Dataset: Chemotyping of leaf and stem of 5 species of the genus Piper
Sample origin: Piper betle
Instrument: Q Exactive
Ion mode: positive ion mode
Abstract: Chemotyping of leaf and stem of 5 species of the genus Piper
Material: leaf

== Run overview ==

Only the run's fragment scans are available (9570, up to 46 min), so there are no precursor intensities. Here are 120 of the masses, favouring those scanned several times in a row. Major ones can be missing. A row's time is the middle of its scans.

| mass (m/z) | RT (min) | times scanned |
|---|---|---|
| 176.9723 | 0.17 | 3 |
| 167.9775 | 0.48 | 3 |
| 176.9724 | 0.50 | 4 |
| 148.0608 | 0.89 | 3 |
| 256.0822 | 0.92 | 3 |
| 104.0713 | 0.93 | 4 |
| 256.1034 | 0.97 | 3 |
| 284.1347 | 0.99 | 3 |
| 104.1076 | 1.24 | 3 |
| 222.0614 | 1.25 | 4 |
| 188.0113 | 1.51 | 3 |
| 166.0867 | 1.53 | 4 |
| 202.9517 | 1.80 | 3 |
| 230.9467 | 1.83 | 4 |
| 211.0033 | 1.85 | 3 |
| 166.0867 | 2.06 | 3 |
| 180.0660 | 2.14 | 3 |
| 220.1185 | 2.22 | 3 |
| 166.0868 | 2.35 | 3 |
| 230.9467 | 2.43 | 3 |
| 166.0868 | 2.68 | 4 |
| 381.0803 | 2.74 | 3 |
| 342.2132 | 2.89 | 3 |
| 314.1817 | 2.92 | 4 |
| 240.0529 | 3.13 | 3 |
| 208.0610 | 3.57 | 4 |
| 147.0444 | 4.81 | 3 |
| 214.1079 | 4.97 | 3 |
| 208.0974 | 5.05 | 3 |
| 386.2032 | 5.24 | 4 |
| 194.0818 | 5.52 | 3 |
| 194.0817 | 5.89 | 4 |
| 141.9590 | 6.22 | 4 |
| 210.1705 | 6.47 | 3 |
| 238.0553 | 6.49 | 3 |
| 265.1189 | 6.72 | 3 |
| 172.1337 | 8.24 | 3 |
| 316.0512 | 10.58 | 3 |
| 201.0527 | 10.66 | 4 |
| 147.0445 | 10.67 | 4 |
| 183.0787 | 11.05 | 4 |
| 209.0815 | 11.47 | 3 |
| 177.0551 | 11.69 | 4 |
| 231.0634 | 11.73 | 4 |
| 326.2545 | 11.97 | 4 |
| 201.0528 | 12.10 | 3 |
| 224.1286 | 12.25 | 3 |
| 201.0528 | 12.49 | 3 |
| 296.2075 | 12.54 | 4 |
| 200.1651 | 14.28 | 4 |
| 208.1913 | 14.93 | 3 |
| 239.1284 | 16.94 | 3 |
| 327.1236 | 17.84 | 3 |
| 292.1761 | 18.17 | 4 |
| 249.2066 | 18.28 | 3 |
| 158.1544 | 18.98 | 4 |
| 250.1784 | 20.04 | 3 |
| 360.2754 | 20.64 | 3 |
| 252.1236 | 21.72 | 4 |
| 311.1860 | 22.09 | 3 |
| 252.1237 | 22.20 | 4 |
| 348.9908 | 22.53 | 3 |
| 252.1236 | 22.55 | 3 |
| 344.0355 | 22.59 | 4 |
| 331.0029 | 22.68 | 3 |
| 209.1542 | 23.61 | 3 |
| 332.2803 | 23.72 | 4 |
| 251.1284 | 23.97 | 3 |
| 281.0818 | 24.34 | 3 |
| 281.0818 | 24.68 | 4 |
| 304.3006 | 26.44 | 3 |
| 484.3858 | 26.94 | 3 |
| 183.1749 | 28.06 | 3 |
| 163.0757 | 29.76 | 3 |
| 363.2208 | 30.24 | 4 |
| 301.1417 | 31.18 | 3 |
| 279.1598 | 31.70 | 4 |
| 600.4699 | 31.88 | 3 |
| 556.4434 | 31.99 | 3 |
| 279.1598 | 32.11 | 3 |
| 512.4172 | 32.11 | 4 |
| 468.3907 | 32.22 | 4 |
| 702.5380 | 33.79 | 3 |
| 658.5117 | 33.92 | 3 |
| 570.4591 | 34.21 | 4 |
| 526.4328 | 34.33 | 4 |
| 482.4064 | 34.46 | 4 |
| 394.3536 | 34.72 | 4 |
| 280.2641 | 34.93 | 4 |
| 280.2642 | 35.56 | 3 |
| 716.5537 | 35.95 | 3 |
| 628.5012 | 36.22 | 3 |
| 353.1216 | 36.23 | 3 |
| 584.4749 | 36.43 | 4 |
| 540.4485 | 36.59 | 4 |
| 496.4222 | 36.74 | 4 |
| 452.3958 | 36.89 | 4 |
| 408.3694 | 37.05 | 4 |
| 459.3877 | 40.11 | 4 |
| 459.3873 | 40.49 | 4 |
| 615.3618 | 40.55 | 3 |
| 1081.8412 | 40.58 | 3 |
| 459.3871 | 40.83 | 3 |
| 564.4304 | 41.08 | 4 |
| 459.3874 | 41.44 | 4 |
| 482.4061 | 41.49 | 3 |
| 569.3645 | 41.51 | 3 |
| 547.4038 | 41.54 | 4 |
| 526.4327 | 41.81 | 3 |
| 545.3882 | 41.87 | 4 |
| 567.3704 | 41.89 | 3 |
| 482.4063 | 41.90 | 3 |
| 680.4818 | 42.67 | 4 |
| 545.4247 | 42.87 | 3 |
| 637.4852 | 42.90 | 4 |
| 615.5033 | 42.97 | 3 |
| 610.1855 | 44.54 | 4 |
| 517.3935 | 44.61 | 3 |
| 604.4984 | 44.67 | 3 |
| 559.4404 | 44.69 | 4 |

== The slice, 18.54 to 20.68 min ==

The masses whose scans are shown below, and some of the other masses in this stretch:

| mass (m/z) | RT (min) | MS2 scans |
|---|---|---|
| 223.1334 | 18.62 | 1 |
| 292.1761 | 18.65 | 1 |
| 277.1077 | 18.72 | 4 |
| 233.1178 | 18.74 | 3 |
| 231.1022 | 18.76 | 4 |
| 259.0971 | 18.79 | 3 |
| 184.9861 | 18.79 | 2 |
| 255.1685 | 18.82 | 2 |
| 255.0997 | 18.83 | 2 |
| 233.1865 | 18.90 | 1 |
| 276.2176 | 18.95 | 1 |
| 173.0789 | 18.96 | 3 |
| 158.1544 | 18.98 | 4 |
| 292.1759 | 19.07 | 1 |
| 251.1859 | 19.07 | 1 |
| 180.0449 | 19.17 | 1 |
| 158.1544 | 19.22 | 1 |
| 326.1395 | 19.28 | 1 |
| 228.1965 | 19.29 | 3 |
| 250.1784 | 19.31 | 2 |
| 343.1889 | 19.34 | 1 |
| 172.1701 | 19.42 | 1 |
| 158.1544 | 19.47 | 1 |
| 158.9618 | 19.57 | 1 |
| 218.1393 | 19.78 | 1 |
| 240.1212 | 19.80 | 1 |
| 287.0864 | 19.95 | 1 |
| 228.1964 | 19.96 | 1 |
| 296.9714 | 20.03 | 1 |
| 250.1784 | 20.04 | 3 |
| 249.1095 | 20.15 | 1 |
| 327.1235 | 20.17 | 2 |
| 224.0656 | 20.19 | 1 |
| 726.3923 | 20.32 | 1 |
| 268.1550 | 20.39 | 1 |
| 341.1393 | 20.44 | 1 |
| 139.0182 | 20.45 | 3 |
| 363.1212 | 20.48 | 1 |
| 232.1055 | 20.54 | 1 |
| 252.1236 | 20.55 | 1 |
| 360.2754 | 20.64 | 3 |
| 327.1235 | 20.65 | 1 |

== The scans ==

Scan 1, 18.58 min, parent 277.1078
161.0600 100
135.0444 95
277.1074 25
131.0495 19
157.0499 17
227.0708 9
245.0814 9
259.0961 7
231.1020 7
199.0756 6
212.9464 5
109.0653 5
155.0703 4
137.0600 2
The precursor loses H2O (water) to 259.0961, CH4O (methanol) to 245.0814. Characteristic ions: 135.0444 methylenedioxybenzyl or methoxybenzoyl. C15H16O5, seen as [M+H]+. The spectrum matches 7,8-dihydromethysticin, COC1=CC(=O)OC(CCc2ccc3c(c2)OCO3)C1 (MSI level 2). No standard was run, so an isomer is possible. Belongs to Kavalactones.

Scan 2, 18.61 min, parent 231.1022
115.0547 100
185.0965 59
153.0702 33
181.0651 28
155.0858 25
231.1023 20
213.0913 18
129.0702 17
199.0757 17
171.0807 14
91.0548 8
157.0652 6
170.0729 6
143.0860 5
Fragments: 185.0965 C13H13O+, 115.0547 C9H7+. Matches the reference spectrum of Kawain. Formula C14H14O3, ion [M+H]+, structure COC1=CC(=O)OC(C=Cc2ccccc2)C1. A positional isomer or stereoisomer could give the same spectrum. Belongs to Kavalactones.

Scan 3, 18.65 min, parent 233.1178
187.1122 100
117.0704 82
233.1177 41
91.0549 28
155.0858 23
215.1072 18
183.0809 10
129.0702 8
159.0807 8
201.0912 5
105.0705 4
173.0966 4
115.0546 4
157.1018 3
[M+H]+, C14H16O3, COC1=CC(=O)OC(CCc2ccccc2)C1, Dihydrokavain [level 2] Regioisomers cannot be ruled out by MS2. Compound class: Phenylpropanoids and polyketides > Kavalactones.

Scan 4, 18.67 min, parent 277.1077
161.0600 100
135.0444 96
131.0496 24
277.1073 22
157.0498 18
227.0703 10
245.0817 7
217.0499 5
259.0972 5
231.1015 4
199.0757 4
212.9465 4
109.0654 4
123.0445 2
Peaks explained: 245.0817 C14H13O4+, 227.0703 C14H11O3+, 217.0499 C12H9O4+, 161.0600 C10H9O2+, 135.0444 C8H7O2+, 131.0496 C9H7O+. 7,8-dihydromethysticin, C15H16O5, [M+H]+, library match (level 2). SMILES COC1=CC(=O)OC(CCc2ccc3c(c2)OCO3)C1 Stereochemistry is not determined. Class: Phenylpropanoids and polyketides / Kavalactones.

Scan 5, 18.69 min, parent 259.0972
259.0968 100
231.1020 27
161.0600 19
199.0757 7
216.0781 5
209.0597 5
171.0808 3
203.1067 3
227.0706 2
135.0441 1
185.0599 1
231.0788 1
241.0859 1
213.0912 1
Putatively Yangonin (C15H14O4, [M+H]+): COc1ccc(C=Cc2cc(OC)cc(=O)o2)cc1. (Phenylpropanoids and polyketides > Kavalactones)

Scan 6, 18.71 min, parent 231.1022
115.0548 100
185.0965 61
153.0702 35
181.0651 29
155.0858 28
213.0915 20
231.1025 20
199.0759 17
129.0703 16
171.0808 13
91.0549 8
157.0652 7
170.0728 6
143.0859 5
Losses: H2O (water) to 213.0915, CH2O2 (formic acid (or H2O + CO)) to 185.0965. Kawain, C14H14O3, [M+H]+, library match (level 2). SMILES COC1=CC(=O)OC(C=Cc2ccccc2)C1 A positional isomer or stereoisomer could give the same spectrum. (Phenylpropanoids and polyketides > Kavalactones)

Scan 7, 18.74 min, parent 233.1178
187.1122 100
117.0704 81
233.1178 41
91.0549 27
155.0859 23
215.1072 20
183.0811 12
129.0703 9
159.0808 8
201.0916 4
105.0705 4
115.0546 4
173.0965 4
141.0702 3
Fragment formulas: 187.1122 C13H15O+, 155.0859 C12H11+, 117.0704 C9H9+, 91.0549 C7H7+. Putatively Dihydrokavain (C14H16O3, [M+H]+): COC1=CC(=O)OC(CCc2ccccc2)C1 A positional isomer or stereoisomer could give the same spectrum. (Phenylpropanoids and polyketides / Kavalactones)

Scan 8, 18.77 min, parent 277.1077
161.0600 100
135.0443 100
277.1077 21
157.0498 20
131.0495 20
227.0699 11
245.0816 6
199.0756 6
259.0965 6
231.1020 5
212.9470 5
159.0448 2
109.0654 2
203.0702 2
Assigned product ions: 245.0816 C14H13O4+, 227.0699 C14H11O3+, 199.0756 C13H11O2+, 161.0600 C10H9O2+, 135.0443 C8H7O2+, 131.0495 C9H7O+. Neutral formula C15H16O5 ([M+H]+); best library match 7,8-dihydromethysticin, SMILES COC1=CC(=O)OC(CCc2ccc3c(c2)OCO3)C1. Class: Kavalactones.

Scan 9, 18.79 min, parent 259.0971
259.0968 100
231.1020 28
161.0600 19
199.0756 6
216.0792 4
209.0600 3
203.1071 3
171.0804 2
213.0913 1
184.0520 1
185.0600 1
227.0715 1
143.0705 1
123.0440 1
Neutral losses: CO (carbon monoxide) to 231.1020. Neutral formula C15H14O4 ([M+H]+); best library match Yangonin, SMILES COc1ccc(C=Cc2cc(OC)cc(=O)o2)cc1. A positional isomer or stereoisomer could give the same spectrum. Class: Phenylpropanoids and polyketides / Kavalactones.

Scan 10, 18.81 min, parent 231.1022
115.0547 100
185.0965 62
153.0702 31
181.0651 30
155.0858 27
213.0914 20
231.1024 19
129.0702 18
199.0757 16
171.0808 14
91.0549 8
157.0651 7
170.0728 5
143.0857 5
Losses: CH2O2 (formic acid (or H2O + CO)) to 185.0965. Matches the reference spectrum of Kawain. Formula C14H14O3, ion [M+H]+, structure COC1=CC(=O)OC(C=Cc2ccccc2)C1. (Phenylpropanoids and polyketides / Kavalactones)

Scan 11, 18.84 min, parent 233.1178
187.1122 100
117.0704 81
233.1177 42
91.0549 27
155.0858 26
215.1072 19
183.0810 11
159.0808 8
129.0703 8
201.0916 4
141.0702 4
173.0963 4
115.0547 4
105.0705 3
Assigned ions: 215.1072 C14H15O2+, 187.1122 C13H15O+, 183.0810 C13H11O+, 155.0858 C12H11+, 117.0704 C9H9+, 91.0549 C7H7+. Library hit: Dihydrokavain; C14H16O3; [M+H]+; COC1=CC(=O)OC(CCc2ccccc2)C1. A positional isomer or stereoisomer could give the same spectrum. Compound class: Kavalactones.

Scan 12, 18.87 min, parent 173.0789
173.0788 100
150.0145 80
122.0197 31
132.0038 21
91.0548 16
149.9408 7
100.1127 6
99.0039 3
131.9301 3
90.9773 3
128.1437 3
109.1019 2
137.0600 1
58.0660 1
Composition C6H14NaO4+; not identified further. This ion alone may not settle the call. Some main peaks are unassigned, so the spectrum may be mixed.

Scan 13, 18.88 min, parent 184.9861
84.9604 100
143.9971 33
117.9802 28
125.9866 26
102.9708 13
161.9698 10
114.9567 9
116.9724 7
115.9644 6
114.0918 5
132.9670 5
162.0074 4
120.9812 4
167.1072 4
Reads as inorganic or metal-containing ion. Confidence 0.80.

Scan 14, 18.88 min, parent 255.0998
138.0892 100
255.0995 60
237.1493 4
Composition C14H16NaO3+; not identified further. This ion alone may not settle the call.

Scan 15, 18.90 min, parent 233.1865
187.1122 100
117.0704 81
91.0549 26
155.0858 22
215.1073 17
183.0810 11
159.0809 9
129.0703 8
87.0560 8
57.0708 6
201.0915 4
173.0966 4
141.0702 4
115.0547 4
Best ion formula, uncertain: C11H25N2O3+. This scan alone may not settle the call. Some main peaks are unassigned, so the spectrum may be mixed.

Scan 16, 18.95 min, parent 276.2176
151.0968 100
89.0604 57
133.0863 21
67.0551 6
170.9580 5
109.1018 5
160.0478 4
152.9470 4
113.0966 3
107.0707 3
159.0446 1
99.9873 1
Fragment formulas: 151.0968 C6H15O4+, 109.1018 C8H13+, 67.0551 C5H7+. Best ion formula, uncertain: C14H30NO4+. Confidence 0.83.

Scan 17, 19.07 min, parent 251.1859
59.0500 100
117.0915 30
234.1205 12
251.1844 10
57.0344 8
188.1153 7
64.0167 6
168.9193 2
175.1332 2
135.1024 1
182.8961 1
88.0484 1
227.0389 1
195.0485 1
Fragment formulas: 117.0915 C6H13O2+, 59.0500 C3H7O+, 57.0344 C3H5O+. [M+H]+ of C12H26O5; a weak lead is Tetrapropylene glycol, CC(O)COC(C)COC(C)COC(C)CO or something close to it. Confidence 0.51. Likely class: Organooxygen compounds.
Chance of each structure for C12H26O5 [M+H]+:
Tetrapropylene glycol, CC(O)COC(C)COC(C)COC(C)CO, p=33%
CC(O)COCC(C)OC(C)COCC(C)O, p=7%
1-[2-[2-(2-hydroxypropoxy)propoxy]propoxy]propan-2-ol, CC(O)COCC(C)OCC(C)OCC(C)O, p=6%
3-[3-[3-(3-hydroxypropoxy)propoxy]propoxy]propan-1-ol, OCCCOCCCOCCCOCCCO, p=4%
other, p=50%

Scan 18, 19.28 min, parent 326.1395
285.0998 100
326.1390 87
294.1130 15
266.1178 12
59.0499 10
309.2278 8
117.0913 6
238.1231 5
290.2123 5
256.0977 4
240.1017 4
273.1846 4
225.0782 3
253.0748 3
Fragment formulas: 294.1130 C18H16NO3+, 266.1178 C17H16NO2+, 117.0913 C6H13O2+, 59.0499 C3H7O+. Composition C19H20NO4+; not identified further. Confidence 0.97.
Chance of each structure for C19H19NO4 [M+H]+:
C=CCC12C(=O)C=CC3(OC)OC(C)C(=O)N(c4ccccc41)C32, p=13%
other, p=87%

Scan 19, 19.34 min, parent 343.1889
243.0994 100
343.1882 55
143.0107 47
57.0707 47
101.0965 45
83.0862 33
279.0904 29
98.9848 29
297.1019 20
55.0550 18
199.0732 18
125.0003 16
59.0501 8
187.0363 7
Assigned ions: 243.0994 C8H20O6P+, 143.0107 C2H8O5P+, 101.0965 C6H13O+, 98.9848 H4O4P+, 83.0862 C6H11+, 57.0707 C4H9+. C14H32O7P+; most likely C14H31O7P as [M+H]+. No structure assigned. Confidence 0.94. Likely class: Organic phosphoric acids and derivatives.

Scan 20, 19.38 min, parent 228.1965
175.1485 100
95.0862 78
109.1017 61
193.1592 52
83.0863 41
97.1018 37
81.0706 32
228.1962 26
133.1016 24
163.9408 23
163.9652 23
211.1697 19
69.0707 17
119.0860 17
Assigned product ions: 175.1485 C13H19+, 95.0862 C7H11+. Composition C13H26NO2+; not identified further. Confidence 1.00. Likely class: Fatty Acyls.

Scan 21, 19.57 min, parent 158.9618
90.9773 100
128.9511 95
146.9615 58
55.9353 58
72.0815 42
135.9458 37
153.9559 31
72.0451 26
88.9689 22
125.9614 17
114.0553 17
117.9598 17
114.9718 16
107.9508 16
Reads as salt cluster ion. Confidence 0.80.

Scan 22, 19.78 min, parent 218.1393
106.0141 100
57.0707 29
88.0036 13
Assigned ions: 106.0141 C2H4NO4+, 88.0036 C2H2NO3+, 57.0707 C4H9+. Composition C10H20NO4+; not identified further. Confidence 1.00.

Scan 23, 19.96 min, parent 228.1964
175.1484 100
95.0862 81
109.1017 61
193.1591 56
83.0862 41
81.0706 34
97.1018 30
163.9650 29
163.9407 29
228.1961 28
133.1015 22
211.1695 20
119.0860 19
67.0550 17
Fragments: 175.1484 C13H19+, 95.0862 C7H11+. Composition C13H26NO2+; not identified further. Confidence 1.00. Likely class: Fatty Acyls.

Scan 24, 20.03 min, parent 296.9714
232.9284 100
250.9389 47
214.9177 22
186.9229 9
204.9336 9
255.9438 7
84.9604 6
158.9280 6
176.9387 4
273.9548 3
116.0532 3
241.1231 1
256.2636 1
Reads as inorganic or metal-containing ion. Confidence 0.80.

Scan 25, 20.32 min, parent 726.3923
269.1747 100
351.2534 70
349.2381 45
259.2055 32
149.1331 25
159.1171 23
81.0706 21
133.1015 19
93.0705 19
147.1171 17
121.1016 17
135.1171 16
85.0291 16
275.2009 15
Assigned product ions: 351.2534 C21H35O4+, 349.2381 C21H33O4+, 269.1747 C15H25O4+, 259.2055 C18H27O+. Best ion formula, uncertain: C33H60NO16+. Confidence 0.59.

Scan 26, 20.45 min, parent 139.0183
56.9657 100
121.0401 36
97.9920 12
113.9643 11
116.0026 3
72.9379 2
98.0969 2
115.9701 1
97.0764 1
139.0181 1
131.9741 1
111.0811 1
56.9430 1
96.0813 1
Probably not a sample metabolite as such: calcium adduct ion, CaC4H7N2O+. Confidence 0.92.

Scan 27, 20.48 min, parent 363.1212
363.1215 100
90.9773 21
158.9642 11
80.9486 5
Composition C20H20NaO5+; not identified further. This ion alone may not settle the call.

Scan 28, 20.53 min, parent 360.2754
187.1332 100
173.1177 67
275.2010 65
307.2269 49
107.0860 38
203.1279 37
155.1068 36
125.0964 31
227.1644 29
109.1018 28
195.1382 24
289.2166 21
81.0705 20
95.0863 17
Assigned product ions: 275.2010 C18H27O2+, 187.1332 C10H19O3+, 173.1177 C9H17O3+. C19H38NO5+; most likely C19H34O5 as [M+NH4]+. No structure assigned. Confidence 0.97. Likely class: Fatty Acyls.

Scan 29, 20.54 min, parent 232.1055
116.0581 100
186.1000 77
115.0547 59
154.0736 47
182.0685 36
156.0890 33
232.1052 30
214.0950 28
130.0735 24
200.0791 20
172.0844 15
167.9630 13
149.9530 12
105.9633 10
Composition C14H15O3+; not identified further. What was isolated is the M+1 isotope of that ion.

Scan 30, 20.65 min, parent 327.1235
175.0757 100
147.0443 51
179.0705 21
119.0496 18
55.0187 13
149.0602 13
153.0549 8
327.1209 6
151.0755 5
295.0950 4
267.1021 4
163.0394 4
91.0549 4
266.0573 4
Assigned ions: 179.0705 C10H11O3+, 175.0757 C11H11O2+, 149.0602 C9H9O2+, 147.0443 C9H7O2+, 119.0496 C8H7O+, 55.0187 C3H3O+. Composition C19H19O5+; not identified further. Confidence 1.00.

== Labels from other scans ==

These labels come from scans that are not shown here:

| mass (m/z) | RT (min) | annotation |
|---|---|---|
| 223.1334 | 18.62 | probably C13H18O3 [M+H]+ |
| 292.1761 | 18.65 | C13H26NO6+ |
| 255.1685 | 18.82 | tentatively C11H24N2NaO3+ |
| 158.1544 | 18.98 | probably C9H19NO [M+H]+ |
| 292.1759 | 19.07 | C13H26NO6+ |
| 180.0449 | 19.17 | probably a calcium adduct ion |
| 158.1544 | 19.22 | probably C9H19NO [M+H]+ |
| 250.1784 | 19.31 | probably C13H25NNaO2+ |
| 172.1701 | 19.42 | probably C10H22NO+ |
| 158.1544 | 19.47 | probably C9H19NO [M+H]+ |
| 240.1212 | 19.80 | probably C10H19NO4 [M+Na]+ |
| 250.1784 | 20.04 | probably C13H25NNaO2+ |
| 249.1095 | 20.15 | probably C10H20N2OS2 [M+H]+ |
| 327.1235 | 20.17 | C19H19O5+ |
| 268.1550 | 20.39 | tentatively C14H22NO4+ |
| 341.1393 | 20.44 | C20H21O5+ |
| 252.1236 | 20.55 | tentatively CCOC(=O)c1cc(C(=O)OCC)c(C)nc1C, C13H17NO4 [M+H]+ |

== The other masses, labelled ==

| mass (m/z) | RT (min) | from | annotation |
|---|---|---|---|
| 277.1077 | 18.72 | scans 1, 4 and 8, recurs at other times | putatively 7,8-dihydromethysticin, C15H16O5 [M+H]+ (perhaps background, or a peak's tail) |
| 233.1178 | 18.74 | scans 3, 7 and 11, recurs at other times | putatively Dihydrokavain, C14H16O3 [M+H]+ (perhaps background, or a peak's tail) |
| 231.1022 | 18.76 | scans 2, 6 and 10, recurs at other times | putatively Kawain, C14H14O3 [M+H]+ (perhaps background, or a peak's tail) |
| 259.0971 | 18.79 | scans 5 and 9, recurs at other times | putatively Yangonin, C15H14O4 [M+H]+ (perhaps background, or a peak's tail) |
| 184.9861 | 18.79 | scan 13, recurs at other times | probably an inorganic or metal-containing ion (perhaps background, or a peak's tail) |
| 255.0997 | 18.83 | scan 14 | probably C14H16NaO3+ |
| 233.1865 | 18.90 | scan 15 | tentatively C11H25N2O3+ (the spectrum may be mixed) |
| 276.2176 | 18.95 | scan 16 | tentatively C14H30NO4+ |
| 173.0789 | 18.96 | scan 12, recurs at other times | probably C6H14NaO4+ (the spectrum may be mixed) (perhaps background, or a peak's tail) |
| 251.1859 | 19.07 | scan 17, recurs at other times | tentatively Tetrapropylene glycol or an isomer, C12H26O5 [M+H]+, usually a lab contaminant (perhaps background, or a peak's tail) |
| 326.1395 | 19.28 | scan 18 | C19H20NO4+ |
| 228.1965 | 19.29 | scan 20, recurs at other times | C13H26NO2+ (perhaps background, or a peak's tail) |
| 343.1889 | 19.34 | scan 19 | probably C14H31O7P [M+H]+ |
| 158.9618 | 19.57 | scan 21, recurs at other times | probably a salt cluster ion (perhaps background, or a peak's tail) |
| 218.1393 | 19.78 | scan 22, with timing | probably [M+H]+ of the molecule that gives 240.1212 (C10H19NO4) |
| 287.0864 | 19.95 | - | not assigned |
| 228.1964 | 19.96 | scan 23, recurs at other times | C13H26NO2+ (perhaps background, or a peak's tail) |
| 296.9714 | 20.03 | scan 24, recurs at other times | probably an inorganic or metal-containing ion (perhaps background, or a peak's tail) |
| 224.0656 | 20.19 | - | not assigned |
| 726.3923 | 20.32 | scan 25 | tentatively C33H60NO16+ |
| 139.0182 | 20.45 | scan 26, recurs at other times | probably a calcium adduct ion (perhaps background, or a peak's tail) |
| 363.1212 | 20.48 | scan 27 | probably C20H20NaO5+ |
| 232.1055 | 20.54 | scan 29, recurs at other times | perhaps an isotope peak of C14H15O3+ (perhaps background, or a peak's tail) |
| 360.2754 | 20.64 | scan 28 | probably C19H34O5 [M+NH4]+ |
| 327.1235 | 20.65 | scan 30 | C19H19O5+ |

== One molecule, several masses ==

- At 19.80 min, 2 masses probably come from one molecule, C10H19NO4: 240.1212 [M+Na]+ and 218.1393 [M+H]+.